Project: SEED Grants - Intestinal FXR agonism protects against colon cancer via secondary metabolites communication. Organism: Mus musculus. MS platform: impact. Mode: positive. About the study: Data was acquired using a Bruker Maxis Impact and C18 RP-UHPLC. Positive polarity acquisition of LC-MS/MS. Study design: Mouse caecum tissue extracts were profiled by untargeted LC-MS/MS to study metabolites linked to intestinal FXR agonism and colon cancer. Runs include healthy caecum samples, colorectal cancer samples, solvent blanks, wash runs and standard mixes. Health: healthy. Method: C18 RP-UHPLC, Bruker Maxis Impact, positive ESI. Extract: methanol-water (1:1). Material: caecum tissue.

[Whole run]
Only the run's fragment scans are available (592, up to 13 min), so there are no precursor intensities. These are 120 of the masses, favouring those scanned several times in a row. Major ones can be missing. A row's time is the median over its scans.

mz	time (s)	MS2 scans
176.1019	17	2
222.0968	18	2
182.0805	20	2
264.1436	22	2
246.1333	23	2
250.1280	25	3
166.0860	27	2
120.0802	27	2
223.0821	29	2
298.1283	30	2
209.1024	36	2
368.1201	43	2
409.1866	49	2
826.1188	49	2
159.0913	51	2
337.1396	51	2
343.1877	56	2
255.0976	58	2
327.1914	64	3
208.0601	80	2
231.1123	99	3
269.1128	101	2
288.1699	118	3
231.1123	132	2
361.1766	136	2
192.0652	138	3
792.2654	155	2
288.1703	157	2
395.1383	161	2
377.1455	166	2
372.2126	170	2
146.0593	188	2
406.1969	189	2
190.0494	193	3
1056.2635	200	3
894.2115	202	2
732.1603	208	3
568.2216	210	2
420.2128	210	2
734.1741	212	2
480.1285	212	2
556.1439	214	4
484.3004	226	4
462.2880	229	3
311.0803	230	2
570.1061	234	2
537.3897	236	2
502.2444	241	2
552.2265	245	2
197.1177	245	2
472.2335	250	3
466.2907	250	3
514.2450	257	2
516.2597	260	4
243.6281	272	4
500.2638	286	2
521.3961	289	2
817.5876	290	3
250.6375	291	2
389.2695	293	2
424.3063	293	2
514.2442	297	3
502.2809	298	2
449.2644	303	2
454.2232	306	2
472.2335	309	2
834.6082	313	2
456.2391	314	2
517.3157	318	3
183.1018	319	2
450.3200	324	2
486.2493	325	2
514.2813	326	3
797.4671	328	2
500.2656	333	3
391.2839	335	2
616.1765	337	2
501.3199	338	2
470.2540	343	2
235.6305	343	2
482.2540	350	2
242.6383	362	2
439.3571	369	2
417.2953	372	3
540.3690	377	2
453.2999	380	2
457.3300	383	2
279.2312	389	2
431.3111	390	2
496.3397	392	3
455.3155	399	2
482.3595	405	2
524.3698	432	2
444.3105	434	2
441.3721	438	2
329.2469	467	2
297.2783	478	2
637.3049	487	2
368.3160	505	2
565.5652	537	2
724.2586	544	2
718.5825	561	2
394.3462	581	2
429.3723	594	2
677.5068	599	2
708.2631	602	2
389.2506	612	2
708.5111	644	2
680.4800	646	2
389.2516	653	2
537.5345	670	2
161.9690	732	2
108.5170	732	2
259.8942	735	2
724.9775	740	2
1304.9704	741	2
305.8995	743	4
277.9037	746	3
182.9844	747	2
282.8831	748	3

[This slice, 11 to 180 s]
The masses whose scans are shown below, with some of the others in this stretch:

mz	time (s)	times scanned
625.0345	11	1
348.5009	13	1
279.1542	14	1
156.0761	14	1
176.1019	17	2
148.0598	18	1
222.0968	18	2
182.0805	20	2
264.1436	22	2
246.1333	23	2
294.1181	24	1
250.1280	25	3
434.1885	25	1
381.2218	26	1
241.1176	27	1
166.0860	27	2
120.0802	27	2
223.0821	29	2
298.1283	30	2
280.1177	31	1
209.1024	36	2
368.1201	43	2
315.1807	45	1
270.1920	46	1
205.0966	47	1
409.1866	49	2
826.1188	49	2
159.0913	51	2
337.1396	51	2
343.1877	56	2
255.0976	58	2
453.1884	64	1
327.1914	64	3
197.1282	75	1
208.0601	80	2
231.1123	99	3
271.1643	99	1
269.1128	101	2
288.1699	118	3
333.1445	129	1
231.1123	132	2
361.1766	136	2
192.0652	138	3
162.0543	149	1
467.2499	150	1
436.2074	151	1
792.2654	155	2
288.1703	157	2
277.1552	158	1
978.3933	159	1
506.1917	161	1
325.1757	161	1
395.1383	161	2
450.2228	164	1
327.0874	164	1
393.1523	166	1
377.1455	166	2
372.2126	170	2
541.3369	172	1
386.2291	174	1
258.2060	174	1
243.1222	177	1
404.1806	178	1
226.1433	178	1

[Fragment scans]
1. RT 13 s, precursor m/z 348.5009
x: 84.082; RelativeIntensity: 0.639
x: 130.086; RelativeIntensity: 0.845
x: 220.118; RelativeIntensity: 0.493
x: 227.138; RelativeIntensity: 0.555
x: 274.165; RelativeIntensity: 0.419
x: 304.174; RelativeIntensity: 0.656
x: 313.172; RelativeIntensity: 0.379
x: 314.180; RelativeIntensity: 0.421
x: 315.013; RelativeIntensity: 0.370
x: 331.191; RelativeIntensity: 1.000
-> Low-mass fragments fit 130.086 C6H12NO2+. No confident formula. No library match.

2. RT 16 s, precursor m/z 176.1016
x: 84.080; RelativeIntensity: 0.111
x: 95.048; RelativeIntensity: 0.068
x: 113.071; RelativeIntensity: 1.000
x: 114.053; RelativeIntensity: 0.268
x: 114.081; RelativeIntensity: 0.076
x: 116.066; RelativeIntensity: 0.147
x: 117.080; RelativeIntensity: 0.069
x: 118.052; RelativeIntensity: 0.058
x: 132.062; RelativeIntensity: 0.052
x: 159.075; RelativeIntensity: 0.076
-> Tentatively Citrulline, NC(=O)NCCCC(N)C(=O)O (C6H13N3O3, [M+H]+). Class: Carboxylic acids and derivatives. This scan alone may not settle the call.
Peak formulas, by exact mass: 159.075 C6H11N2O3+; 113.071 C5H9N2O+; 84.080 C5H10N+
Structure candidates for C6H13N3O3 [M+H]+, most likely first: 54% Citrulline, NC(=O)NCCCC(N)C(=O)O; 46% none of these

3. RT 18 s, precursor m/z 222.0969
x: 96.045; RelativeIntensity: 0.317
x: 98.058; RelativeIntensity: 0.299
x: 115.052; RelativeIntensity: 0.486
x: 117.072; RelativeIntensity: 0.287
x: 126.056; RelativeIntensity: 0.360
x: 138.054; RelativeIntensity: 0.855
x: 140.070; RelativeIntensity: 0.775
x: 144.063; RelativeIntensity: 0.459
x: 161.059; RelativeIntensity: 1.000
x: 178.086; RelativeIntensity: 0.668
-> Likely formula C8H15NO6 ([M+H]+, ion C8H16NO6+).

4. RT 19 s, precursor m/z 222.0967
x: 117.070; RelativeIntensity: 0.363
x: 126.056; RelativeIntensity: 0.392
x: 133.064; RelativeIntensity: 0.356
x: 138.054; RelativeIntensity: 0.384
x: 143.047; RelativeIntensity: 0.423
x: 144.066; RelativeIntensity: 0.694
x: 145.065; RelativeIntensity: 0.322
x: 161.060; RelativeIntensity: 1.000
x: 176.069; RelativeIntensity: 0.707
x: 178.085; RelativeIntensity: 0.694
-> The ion is C8H16NO6+. This scan alone may not settle the call.

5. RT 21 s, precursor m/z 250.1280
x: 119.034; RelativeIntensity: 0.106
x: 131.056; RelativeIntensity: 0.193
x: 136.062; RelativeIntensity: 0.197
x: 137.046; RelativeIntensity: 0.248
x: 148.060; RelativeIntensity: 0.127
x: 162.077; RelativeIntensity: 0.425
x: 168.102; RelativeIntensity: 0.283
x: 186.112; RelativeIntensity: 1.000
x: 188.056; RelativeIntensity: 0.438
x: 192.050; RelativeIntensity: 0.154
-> Ion formula probably C10H20NO6+.
Peak formulas, by exact mass: 192.050 C6H10NO6+; 186.112 C9H16NO3+; 168.102 C9H14NO2+; 148.060 C5H10NO4+; 119.034 C4H7O4+
Structure candidates for C10H19NO6 [M+H]+, most likely first: 41% CC(C)C(NCC(=O)C(O)C(O)CO)C(=O)O; 59% none of these

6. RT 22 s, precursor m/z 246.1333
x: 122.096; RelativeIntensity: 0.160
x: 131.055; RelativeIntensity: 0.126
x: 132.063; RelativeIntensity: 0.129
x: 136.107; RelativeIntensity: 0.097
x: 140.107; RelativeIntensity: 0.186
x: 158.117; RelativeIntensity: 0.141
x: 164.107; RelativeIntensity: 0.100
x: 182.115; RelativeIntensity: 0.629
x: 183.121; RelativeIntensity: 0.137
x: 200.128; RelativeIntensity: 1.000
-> Likely formula C11H19NO5 ([M+H]+, ion C11H20NO5+). This scan alone may not settle the call.
Peak formulas, by exact mass: 200.128 C10H18NO3+; 164.107 C10H14NO+; 158.117 C8H16NO2+; 140.107 C8H14NO+; 122.096 C8H12N+
Structure candidates for C11H19NO5 [M+H]+, most likely first: 29% CC(C)CC(C(=O)O)N1CC(O)CC1C(=O)O; 3% CC(=O)C(NCC(=O)C(C)CC(=O)O)C(C)O; 68% none of these

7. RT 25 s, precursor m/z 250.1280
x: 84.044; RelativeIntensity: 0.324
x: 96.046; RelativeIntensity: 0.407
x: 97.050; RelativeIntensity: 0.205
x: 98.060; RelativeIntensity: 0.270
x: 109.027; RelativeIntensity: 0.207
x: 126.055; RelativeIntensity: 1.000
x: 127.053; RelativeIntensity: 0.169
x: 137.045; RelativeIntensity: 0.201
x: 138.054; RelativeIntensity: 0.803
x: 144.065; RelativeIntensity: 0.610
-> Tentatively CCOC1OC(CO)C(O)C(O)C1NC(C)=O (C10H19NO6, [M+H]+). Class: Organooxygen compounds.
Peak formulas, by exact mass: 144.065 C6H10NO3+; 138.054 C7H8NO2+; 137.045 C4H9O5+; 126.055 C6H8NO2+; 98.060 C5H8NO+; 84.044 C4H6NO+
Structure candidates for C10H19NO6 [M+H]+, most likely first: 58% CCOC1OC(CO)C(O)C(O)C1NC(C)=O; 5% COC1OC(CO)C(O)C(OC)C1NC(C)=O; 37% none of these

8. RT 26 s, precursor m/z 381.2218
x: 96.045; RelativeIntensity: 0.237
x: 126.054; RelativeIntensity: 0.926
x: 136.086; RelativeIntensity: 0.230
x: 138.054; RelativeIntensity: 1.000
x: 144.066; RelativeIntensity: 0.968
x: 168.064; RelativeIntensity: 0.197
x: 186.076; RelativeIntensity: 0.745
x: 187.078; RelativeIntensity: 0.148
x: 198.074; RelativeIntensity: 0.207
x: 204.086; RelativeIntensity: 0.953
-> Ion formula probably C16H33N2O8+. Class: Organooxygen compounds.
Peak formulas, by exact mass: 204.086 C8H14NO5+; 198.074 C9H12NO4+; 168.064 C8H10NO3+; 138.054 C7H8NO2+; 126.054 C6H8NO2+; 96.045 C5H6NO+

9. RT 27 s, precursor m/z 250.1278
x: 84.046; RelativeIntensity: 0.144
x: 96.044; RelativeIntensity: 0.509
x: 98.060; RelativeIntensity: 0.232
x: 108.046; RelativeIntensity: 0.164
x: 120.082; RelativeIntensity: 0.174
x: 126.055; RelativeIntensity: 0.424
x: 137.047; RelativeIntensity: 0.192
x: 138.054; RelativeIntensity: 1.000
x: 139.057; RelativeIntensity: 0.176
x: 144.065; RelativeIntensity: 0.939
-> Tentatively CCOC1OC(CO)C(O)C(O)C1NC(C)=O (C10H19NO6, [M+H]+). Class: Organooxygen compounds.
Peak formulas, by exact mass: 144.065 C6H10NO3+; 138.054 C7H8NO2+; 137.047 C7H7NO2+•; 126.055 C6H8NO2+; 98.060 C5H8NO+; 96.044 C5H6NO+
Structure candidates for C10H19NO6 [M+H]+, most likely first: 58% CCOC1OC(CO)C(O)C(O)C1NC(C)=O; 5% COC1OC(CO)C(O)C(OC)C1NC(C)=O; 37% none of these

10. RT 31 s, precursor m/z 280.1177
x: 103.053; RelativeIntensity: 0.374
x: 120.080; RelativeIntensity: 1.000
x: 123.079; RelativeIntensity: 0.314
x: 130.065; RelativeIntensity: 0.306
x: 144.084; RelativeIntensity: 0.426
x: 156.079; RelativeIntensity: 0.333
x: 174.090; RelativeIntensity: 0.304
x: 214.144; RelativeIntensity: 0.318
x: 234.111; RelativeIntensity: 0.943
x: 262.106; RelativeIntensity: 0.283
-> Likely formula C14H17NO5 ([M+H]+, ion C14H18NO5+). This scan alone may not settle the call.
Peak formulas, by exact mass: 262.106 C14H16NO4+; 234.111 C13H16NO3+; 174.090 C11H12NO+; 130.065 C9H8N+; 120.080 C8H10N+; 103.053 C8H7+

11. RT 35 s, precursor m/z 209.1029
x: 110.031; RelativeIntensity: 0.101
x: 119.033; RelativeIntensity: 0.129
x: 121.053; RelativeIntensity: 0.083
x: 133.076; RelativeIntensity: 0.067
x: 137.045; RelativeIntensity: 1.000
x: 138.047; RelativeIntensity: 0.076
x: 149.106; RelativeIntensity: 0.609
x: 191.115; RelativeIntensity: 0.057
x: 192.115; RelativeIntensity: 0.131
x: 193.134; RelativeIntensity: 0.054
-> Likely formula C9H12N4O2 ([M+H]+, ion C9H13N4O2+). Class: Imidazopyrimidines. This scan alone may not settle the call.
Peak formulas, by exact mass: 137.045 C5H5N4O+; 133.076 C8H9N2+

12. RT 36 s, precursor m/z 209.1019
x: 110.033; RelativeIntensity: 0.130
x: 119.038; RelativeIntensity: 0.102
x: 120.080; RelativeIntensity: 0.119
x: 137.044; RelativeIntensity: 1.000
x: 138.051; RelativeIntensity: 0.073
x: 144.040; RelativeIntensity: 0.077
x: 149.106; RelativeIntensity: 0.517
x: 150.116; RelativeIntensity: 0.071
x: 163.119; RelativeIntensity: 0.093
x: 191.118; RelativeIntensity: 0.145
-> Likely formula C9H12N4O2 ([M+H]+, ion C9H13N4O2+). Class: Imidazopyrimidines. This scan alone may not settle the call.
Peak formulas, by exact mass: 137.044 C5H5N4O+; 120.080 C8H10N+

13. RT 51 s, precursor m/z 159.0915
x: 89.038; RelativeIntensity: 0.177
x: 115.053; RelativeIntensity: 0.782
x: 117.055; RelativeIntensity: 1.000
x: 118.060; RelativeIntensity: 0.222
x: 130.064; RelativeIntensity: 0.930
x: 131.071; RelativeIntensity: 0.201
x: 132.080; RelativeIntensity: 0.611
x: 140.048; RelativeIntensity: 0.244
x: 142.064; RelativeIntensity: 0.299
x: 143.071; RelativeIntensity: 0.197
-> Likely formula C10H10N2 ([M+H]+, ion C10H11N2+). Class: Indoles and derivatives. This scan alone may not settle the call.
Peak formulas, by exact mass: 142.064 C10H8N+; 132.080 C9H10N+; 130.064 C9H8N+; 115.053 C9H7+; 89.038 C7H5+
Structure candidates for C10H10N2 [M+H]+, most likely first: 35% 1,2,3,4-tetrahydropyrrolo[2,3-b]indole, c1ccc2c3c([nH]c2c1)NCC3; 13% 3-(aziridin-2-yl)-1H-indole, c1ccc2c(C3CN3)c[nH]c2c1; 7% 2-(1H-indol-3-yl)ethanimine, N=CCc1c[nH]c2ccccc12; 45% none of these

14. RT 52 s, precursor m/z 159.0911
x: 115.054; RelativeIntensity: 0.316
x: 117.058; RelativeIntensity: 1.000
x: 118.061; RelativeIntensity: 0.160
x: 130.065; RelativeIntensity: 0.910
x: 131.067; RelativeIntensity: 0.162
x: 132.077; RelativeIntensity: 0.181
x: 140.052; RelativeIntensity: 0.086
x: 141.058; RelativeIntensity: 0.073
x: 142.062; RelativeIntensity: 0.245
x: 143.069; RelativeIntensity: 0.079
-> Likely formula C10H10N2 ([M+H]+, ion C10H11N2+). Class: Indoles and derivatives. This scan alone may not settle the call.
Peak formulas, by exact mass: 130.065 C9H8N+; 117.058 C8H7N+•; 115.054 C9H7+
Structure candidates for C10H10N2 [M+H]+, most likely first: 35% 1,2,3,4-tetrahydropyrrolo[2,3-b]indole, c1ccc2c3c([nH]c2c1)NCC3; 13% 3-(aziridin-2-yl)-1H-indole, c1ccc2c(C3CN3)c[nH]c2c1; 7% 2-(1H-indol-3-yl)ethanimine, N=CCc1c[nH]c2ccccc12; 45% none of these

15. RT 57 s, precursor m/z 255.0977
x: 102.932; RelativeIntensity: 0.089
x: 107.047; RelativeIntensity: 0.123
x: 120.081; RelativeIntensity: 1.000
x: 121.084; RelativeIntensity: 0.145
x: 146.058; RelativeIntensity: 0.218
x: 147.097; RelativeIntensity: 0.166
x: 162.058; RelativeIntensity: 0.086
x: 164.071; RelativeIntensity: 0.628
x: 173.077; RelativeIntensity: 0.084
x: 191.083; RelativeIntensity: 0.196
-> Ion formula probably C11H15N2O5+. Class: Carboxylic acids and derivatives.
Peak formulas, by exact mass: 164.071 C9H10NO2+; 120.081 C8H10N+

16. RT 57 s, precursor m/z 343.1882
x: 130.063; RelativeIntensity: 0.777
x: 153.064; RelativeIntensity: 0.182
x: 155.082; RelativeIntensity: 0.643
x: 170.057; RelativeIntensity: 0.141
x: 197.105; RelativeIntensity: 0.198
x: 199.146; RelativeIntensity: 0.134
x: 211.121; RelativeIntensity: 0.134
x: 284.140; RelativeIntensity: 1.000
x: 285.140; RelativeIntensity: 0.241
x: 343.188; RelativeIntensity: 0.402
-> Ion formula probably C17H23N6O2+. This scan alone may not settle the call.

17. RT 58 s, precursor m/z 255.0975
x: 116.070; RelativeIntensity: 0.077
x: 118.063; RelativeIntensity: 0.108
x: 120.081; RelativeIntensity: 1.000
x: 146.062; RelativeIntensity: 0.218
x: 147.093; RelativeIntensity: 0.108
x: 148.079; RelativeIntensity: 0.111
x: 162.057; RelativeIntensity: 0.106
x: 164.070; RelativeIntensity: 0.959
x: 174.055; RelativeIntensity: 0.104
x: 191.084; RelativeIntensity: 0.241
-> Ion formula probably C11H15N2O5+. Another ion of the same compound would help confirm this.
Peak formulas, by exact mass: 174.055 C10H8NO2+; 164.070 C9H10NO2+; 120.081 C8H10N+; 116.070 C5H10NO2+

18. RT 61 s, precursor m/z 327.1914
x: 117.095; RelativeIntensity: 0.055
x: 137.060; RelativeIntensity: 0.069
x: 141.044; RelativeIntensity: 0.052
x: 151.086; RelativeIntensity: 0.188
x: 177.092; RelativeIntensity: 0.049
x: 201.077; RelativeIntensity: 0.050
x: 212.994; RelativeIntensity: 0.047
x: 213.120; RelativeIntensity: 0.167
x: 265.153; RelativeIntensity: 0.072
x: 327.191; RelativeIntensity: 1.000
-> Low-mass fragments fit 151.086 C8H11N2O+. No confident formula. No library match.

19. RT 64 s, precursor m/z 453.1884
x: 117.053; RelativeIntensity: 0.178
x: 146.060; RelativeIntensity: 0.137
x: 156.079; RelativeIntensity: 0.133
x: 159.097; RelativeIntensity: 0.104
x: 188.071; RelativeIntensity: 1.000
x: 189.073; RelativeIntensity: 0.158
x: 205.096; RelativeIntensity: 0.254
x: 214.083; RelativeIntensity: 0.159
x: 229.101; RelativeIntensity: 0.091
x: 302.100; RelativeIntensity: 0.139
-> Low-mass fragments fit 156.079 C11H10N+. No confident formula. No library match.

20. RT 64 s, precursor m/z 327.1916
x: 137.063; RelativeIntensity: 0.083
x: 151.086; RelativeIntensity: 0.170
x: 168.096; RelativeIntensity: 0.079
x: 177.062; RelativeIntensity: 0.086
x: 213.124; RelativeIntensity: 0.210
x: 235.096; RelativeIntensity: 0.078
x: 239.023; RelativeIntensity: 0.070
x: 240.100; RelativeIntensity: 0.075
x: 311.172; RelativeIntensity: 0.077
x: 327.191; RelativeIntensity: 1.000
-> Low-mass fragments fit 151.086 C8H11N2O+. No confident formula. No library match.

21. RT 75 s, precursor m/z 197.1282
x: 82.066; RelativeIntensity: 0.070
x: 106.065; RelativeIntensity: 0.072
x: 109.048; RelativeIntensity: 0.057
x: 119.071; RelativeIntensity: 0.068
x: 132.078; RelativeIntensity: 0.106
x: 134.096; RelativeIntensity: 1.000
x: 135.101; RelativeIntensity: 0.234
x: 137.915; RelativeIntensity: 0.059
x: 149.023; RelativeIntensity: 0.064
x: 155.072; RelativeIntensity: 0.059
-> Tentatively alpha-Amino-1H-pyrrole-1-hexanoic acid, NC(CCCCn1cccc1)C(=O)O (C10H16N2O2, [M+H]+). Class: Carboxylic acids and derivatives. This scan alone may not settle the call.
Peak formulas, by exact mass: 134.096 C9H12N+; 106.065 C7H8N+
Structure candidates for C10H16N2O2 [M+H]+, most likely first: 54% alpha-Amino-1H-pyrrole-1-hexanoic acid, NC(CCCCn1cccc1)C(=O)O; 4% 2-amino-6-(1H-pyrrol-2-yl)hexanoic acid, NC(CCCCc1ccc[nH]1)C(=O)O; 42% none of these

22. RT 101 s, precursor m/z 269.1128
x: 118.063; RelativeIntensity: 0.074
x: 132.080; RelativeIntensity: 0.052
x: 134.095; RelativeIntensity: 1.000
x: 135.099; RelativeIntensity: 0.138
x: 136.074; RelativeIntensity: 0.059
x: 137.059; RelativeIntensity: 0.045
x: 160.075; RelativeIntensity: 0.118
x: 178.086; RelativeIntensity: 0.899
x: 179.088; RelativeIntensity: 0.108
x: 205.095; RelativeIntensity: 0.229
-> Likely formula C12H16N2O5 ([M+H]+, ion C12H17N2O5+). Class: Carboxylic acids and derivatives.
Peak formulas, by exact mass: 205.095 C11H13N2O2+; 178.086 C10H12NO2+; 160.075 C10H10NO+; 137.059 C8H9O2+; 134.095 C9H12N+; 132.080 C9H10N+
Structure candidates for C12H16N2O5 [M+H]+, most likely first: 19% NC(CCCCn1c(C=O)ccc1C(=O)O)C(=O)O (in silico); 81% none of these

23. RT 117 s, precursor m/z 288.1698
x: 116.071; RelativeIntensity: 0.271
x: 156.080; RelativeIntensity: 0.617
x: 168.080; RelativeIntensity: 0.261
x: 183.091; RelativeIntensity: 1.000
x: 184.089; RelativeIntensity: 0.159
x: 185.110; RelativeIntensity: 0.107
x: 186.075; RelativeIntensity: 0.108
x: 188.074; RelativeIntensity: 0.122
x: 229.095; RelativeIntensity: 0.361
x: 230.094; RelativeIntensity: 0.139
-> Likely formula C16H21N3O2 ([M+H]+, ion C16H22N3O2+).
Peak formulas, by exact mass: 183.091 C12H11N2+; 168.080 C12H10N+; 156.080 C11H10N+; 116.071 C5H10NO2+
Structure candidates for C16H21N3O2 [M+H]+, most likely first: 7% Zolmitriptan, CN(C)CCc1c[nH]c2ccc(CC3COC(=O)N3)cc12; 4% CCOC(=O)c1c(C)nc2c(C3CCCN3C)cccn12; 89% none of these

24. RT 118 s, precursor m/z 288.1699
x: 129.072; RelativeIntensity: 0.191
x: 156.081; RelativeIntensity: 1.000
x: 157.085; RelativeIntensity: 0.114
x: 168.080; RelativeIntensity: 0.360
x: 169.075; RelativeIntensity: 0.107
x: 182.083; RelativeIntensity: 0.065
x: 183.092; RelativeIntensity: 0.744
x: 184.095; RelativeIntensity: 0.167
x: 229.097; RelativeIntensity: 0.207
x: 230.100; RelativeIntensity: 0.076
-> Likely formula C16H21N3O2 ([M+H]+, ion C16H22N3O2+). This scan alone may not settle the call.
Peak formulas, by exact mass: 229.097 C13H13N2O2+; 169.075 C11H9N2+; 168.080 C12H10N+; 156.081 C11H10N+

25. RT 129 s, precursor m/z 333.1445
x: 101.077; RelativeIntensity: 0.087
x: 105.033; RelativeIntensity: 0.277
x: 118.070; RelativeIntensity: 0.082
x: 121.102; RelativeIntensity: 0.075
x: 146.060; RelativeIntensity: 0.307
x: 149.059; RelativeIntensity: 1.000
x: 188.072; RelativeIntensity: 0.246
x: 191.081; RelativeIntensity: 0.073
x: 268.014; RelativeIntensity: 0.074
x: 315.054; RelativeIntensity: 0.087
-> Likely formula C17H20N2O5 ([M+H]+, ion C17H21N2O5+). Class: Carboxylic acids and derivatives. This scan alone may not settle the call.
Peak formulas, by exact mass: 191.081 C10H11N2O2+; 149.059 C9H9O2+; 146.060 C9H8NO+; 105.033 C7H5O+
Structure candidates for C17H20N2O5 [M+H]+, most likely first: 12% O=C(O)CCCCC(=O)NC(Cc1c[nH]c2ccccc12)C(=O)O (in silico); 9% CC(CCC(=O)NC(Cc1c[nH]c2ccccc12)C(=O)O)C(=O)O; 8% CC(CCC(=O)O)C(=O)NC(Cc1c[nH]c2ccccc12)C(=O)O; 6% CCOC(=O)CCC(=O)NC(Cc1c[nH]c2ccccc12)C(=O)O; 65% none of these

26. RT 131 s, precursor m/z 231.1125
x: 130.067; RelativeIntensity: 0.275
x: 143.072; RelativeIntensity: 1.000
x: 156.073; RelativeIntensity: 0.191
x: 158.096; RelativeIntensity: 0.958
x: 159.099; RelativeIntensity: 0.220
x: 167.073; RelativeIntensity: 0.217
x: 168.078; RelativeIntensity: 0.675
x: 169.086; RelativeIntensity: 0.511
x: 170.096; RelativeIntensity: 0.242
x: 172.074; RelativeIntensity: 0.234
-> Likely Tetrahydroharman-3-carboxylic acid, CC1NC(C(=O)O)Cc2c1[nH]c1ccccc21 (C13H14N2O2, [M+H]+). Class: Harmala alkaloids. This scan alone may not settle the call.
Peak formulas, by exact mass: 170.096 C12H12N+; 167.073 C12H9N+•; 158.096 C11H12N+; 143.072 C10H9N+•
Structure candidates for C13H14N2O2 [M+H]+, most likely first: 75% Tetrahydroharman-3-carboxylic acid, CC1NC(C(=O)O)Cc2c1[nH]c1ccccc21; 25% none of these

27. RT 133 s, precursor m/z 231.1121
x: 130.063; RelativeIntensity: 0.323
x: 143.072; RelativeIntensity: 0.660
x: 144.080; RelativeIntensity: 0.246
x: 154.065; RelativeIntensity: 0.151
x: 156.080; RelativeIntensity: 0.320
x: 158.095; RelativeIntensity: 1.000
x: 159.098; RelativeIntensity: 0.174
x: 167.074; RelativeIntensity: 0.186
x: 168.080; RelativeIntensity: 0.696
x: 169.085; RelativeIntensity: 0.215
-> The ion is C13H15N2O2+. Class: Harmala alkaloids.
Peak formulas, by exact mass: 168.080 C12H10N+; 156.080 C11H10N+; 154.065 C11H8N+; 144.080 C10H10N+; 143.072 C10H9N+•

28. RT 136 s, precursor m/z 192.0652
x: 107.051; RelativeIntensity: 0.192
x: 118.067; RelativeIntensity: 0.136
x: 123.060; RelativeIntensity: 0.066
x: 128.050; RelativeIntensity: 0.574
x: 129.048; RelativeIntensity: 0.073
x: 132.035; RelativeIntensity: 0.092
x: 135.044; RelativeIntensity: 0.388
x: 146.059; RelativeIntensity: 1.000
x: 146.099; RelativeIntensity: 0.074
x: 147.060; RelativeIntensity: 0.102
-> Likely (2-oxo-2,3-dihydro-1H-indol-3-yl)acetic acid, O=C(O)CC1C(O)=Nc2ccccc21 (C10H9NO3, [M+H]+). Class: Indoles and derivatives. This scan alone may not settle the call.
Peak formulas, by exact mass: 146.059 C9H8NO+; 135.044 C8H7O2+
Structure candidates for C10H9NO3 [M+H]+, most likely first: 82% (2-oxo-2,3-dihydro-1H-indol-3-yl)acetic acid, O=C(O)CC1C(O)=Nc2ccccc21; 18% none of these

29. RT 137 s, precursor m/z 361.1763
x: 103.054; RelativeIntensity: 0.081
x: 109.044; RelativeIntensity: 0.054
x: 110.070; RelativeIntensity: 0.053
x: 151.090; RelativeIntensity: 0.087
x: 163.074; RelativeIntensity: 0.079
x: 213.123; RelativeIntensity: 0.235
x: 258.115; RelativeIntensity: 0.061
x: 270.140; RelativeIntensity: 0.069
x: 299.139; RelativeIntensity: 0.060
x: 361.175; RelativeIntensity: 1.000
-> Low-mass fragments fit 103.054 C8H7+. No confident formula. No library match.

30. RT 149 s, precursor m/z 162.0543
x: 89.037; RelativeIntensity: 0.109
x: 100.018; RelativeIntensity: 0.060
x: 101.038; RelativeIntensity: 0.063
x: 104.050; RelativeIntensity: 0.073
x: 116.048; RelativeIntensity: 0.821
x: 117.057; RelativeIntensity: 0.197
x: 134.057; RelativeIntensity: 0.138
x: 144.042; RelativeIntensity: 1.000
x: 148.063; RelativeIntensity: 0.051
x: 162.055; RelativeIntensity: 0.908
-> The ion is C9H8NO2+. This scan alone may not settle the call.

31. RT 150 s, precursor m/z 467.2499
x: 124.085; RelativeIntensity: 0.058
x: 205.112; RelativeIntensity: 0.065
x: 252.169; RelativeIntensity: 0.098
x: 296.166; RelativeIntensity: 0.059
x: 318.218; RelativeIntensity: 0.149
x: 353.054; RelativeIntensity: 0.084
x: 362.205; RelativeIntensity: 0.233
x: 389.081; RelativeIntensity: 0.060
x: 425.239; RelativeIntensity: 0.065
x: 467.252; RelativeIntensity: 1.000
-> Precursor loses C2H2O to 425.239. No confident formula. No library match.

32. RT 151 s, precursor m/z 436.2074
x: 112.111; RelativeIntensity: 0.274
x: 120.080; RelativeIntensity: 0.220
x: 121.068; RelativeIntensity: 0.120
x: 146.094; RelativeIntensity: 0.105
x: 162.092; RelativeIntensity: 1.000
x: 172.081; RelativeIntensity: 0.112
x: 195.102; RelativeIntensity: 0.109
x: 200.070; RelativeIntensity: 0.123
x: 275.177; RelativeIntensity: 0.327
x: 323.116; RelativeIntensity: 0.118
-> Low-mass fragments fit 120.080 C8H10N+, 112.111 C7H14N+. Commonly read as 120.080 (phenylalanine immonium), though other structures fit. No confident formula. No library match.

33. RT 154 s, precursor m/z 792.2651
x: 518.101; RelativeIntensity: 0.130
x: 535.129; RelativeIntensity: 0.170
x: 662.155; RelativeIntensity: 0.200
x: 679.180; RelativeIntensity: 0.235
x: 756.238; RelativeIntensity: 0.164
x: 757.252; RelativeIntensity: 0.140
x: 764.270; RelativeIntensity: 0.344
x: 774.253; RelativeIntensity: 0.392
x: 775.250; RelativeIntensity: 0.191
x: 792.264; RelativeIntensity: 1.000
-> Precursor loses H2O to 774.253, CO to 764.270. No confident formula. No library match.

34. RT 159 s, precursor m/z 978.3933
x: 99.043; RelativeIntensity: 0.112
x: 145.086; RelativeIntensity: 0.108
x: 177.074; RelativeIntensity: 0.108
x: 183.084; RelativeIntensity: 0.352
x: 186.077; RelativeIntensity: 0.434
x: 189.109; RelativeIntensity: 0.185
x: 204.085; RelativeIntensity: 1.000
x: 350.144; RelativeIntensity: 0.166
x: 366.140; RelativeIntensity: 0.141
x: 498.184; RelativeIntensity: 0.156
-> Low-mass fragments fit 145.086 C7H13O3+. No confident formula. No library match.

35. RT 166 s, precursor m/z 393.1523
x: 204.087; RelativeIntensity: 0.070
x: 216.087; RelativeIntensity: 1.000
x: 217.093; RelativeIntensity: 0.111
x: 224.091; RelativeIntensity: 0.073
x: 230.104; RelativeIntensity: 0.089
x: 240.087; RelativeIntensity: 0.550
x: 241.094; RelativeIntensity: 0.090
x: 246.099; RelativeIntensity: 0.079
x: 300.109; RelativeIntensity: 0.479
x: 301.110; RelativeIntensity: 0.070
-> Tentatively COC(=O)NC(C(=O)OC)C(O)Cc1c(C)nc2n(C)c3nc[nH]c3c(=O)n12 (C16H20N6O6, [M+H]+). Class: Carboxylic acids and derivatives.
Peak formulas, by exact mass: 300.109 C14H14N5O3+; 224.091 C11H14NO4+; 216.087 C10H10N5O+
Structure candidates for C16H20N6O6 [M+H]+, most likely first: 64% COC(=O)NC(C(=O)OC)C(O)Cc1c(C)nc2n(C)c3nc[nH]c3c(=O)n12; 3% COC(=O)NC(CC(O)c1c(C)nc2n(C)c3nc[nH]c3c(=O)n12)C(=O)OC (in silico); 33% none of these

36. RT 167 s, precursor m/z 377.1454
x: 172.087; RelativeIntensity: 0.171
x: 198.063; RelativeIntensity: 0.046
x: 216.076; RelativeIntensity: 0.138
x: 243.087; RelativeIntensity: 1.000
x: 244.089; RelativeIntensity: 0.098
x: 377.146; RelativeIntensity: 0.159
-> Level 3: C17H20N4O6 | [M+H]+ | Riboflavin or isomer | Cc1cc2nc3c(=O)[nH]c(=O)nc-3n(CC(O)C(O)C(O)CO)c2cc1C. Belongs to Organoheterocyclic compounds > Pteridines and derivatives.
Peak formulas, by exact mass: 377.146 C17H21N4O6+ precursor; 243.087 C12H11N4O2+; 172.087 C10H10N3+

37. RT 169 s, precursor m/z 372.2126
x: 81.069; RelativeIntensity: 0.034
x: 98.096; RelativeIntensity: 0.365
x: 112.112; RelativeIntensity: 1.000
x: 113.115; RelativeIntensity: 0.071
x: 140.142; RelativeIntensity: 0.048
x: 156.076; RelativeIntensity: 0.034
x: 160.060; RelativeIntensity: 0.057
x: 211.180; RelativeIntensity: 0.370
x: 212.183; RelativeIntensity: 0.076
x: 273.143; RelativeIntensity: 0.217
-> Candidate ion formulas, none certain: C17H30N3O6+ 0.88. The first would be C17H29N3O6 as [M+H]+. If C17H30N3O6+: assigned ions: 273.143 C12H21N2O5+, 211.180 C12H23N2O+, 160.060 C6H10NO4+, 140.142 C9H18N+, 112.112 C7H14N+, 98.096 C6H12N+. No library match.

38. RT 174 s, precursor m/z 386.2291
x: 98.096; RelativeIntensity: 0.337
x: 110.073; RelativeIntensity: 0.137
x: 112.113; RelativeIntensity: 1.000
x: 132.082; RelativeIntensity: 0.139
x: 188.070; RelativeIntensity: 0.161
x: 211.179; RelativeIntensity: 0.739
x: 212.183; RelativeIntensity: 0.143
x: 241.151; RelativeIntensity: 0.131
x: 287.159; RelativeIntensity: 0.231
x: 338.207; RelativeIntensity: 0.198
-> Low-mass fragments fit 98.096 C6H12N+. No confident formula. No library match.

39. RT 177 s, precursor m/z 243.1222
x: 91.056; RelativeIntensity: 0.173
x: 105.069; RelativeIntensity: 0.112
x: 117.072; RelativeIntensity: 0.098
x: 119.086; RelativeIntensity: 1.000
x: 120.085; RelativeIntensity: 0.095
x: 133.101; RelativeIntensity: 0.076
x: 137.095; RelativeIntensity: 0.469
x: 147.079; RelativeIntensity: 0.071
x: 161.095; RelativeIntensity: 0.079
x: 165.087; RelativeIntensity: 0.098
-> The ion is C12H19O5+. Another ion of the same compound would help confirm this.
Peak formulas, by exact mass: 161.095 C11H13O+; 147.079 C10H11O+; 137.095 C9H13O+; 133.101 C10H13+; 119.086 C9H11+; 105.069 C8H9+

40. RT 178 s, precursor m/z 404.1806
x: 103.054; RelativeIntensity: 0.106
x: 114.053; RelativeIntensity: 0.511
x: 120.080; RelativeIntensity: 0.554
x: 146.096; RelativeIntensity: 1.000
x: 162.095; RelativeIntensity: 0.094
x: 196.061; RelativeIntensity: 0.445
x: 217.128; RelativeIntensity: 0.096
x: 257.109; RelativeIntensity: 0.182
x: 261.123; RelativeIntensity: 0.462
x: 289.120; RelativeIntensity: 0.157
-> Low-mass fragments fit 146.096 C10H12N+, 120.080 C8H10N+, 103.054 C8H7+. Commonly read as 120.080 (phenylalanine immonium), though other structures fit. No confident formula. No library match.

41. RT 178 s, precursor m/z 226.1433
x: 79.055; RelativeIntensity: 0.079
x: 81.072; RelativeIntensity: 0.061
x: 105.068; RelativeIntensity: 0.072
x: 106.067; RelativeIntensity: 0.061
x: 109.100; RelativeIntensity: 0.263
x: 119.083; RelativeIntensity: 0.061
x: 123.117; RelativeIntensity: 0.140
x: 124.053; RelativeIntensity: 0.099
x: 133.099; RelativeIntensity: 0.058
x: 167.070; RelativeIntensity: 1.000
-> The ion is C12H20NO3+.
Peak formulas, by exact mass: 167.070 C9H11O3+; 123.117 C9H15+

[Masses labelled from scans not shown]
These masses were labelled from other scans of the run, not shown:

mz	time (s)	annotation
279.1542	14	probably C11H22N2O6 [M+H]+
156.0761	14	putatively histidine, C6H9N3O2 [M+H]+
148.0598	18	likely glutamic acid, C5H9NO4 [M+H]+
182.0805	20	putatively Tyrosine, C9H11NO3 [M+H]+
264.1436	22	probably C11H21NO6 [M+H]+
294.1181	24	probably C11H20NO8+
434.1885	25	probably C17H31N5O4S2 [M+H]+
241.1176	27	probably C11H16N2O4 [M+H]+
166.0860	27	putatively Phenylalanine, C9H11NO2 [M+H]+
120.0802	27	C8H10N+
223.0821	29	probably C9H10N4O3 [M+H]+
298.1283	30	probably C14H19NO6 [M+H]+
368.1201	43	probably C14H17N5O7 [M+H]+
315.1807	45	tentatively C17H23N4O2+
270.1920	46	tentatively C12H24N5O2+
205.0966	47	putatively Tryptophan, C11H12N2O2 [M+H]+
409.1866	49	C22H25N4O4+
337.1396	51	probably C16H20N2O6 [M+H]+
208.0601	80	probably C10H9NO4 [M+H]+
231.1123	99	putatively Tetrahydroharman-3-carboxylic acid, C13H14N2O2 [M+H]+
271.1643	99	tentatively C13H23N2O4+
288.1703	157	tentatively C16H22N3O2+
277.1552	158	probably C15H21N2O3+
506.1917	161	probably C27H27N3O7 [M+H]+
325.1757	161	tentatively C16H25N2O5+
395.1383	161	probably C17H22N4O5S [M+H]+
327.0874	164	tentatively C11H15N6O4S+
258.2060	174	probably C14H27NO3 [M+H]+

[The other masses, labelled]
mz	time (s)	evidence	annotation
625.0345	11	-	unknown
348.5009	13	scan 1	unknown
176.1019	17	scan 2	tentatively Citrulline, C6H13N3O3 [M+H]+
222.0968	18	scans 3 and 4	probably C8H15NO6 [M+H]+
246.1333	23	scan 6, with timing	probably [M+H-H2O]+ of the molecule that gives 264.1436 (C11H21NO6)
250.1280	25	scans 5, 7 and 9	tentatively CCOC1OC(CO)C(O)C(O)C1NC(C)=O, C10H19NO6 [M+H]+
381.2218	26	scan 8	tentatively C16H33N2O8+
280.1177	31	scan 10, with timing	probably [M+H-H2O]+ of the molecule that gives 298.1283 (C14H19NO6)
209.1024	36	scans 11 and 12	probably C9H12N4O2 [M+H]+
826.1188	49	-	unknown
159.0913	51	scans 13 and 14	probably C10H10N2 [M+H]+
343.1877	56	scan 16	tentatively C17H23N6O2+
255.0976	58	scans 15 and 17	tentatively C11H15N2O5+
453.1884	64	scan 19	unknown
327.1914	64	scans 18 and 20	unknown
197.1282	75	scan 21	tentatively alpha-Amino-1H-pyrrole-1-hexanoic acid, C10H16N2O2 [M+H]+
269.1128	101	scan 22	probably C12H16N2O5 [M+H]+
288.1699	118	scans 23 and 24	probably C16H21N3O2 [M+H]+
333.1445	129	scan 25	probably C17H20N2O5 [M+H]+
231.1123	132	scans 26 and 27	likely Tetrahydroharman-3-carboxylic acid, C13H14N2O2 [M+H]+
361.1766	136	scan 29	unknown
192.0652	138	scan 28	likely (2-oxo-2,3-dihydro-1H-indol-3-yl)acetic acid, C10H9NO3 [M+H]+
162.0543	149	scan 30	probably C9H8NO2+
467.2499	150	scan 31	unknown
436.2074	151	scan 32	unknown
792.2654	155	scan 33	unknown
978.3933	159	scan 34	unknown
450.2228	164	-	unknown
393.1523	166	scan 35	tentatively COC(=O)NC(C(=O)OC)C(O)Cc1c(C)nc2n(C)c3nc[nH]c3c(=O)n12, C16H20N6O6 [M+H]+
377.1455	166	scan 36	tentatively Riboflavin or an isomer, C17H20N4O6 [M+H]+
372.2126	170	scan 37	unknown
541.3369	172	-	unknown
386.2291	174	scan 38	unknown
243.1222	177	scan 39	probably C12H19O5+
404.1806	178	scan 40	unknown
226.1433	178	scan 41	C12H20NO3+

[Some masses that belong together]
- At 22 s, 2 masses probably come from one molecule, C11H21NO6: 264.1436 [M+H]+ and 246.1333 [M+H-H2O]+.
- At 30 s, 2 masses probably come from one molecule, C14H19NO6: 298.1283 [M+H]+ and 280.1177 [M+H-H2O]+.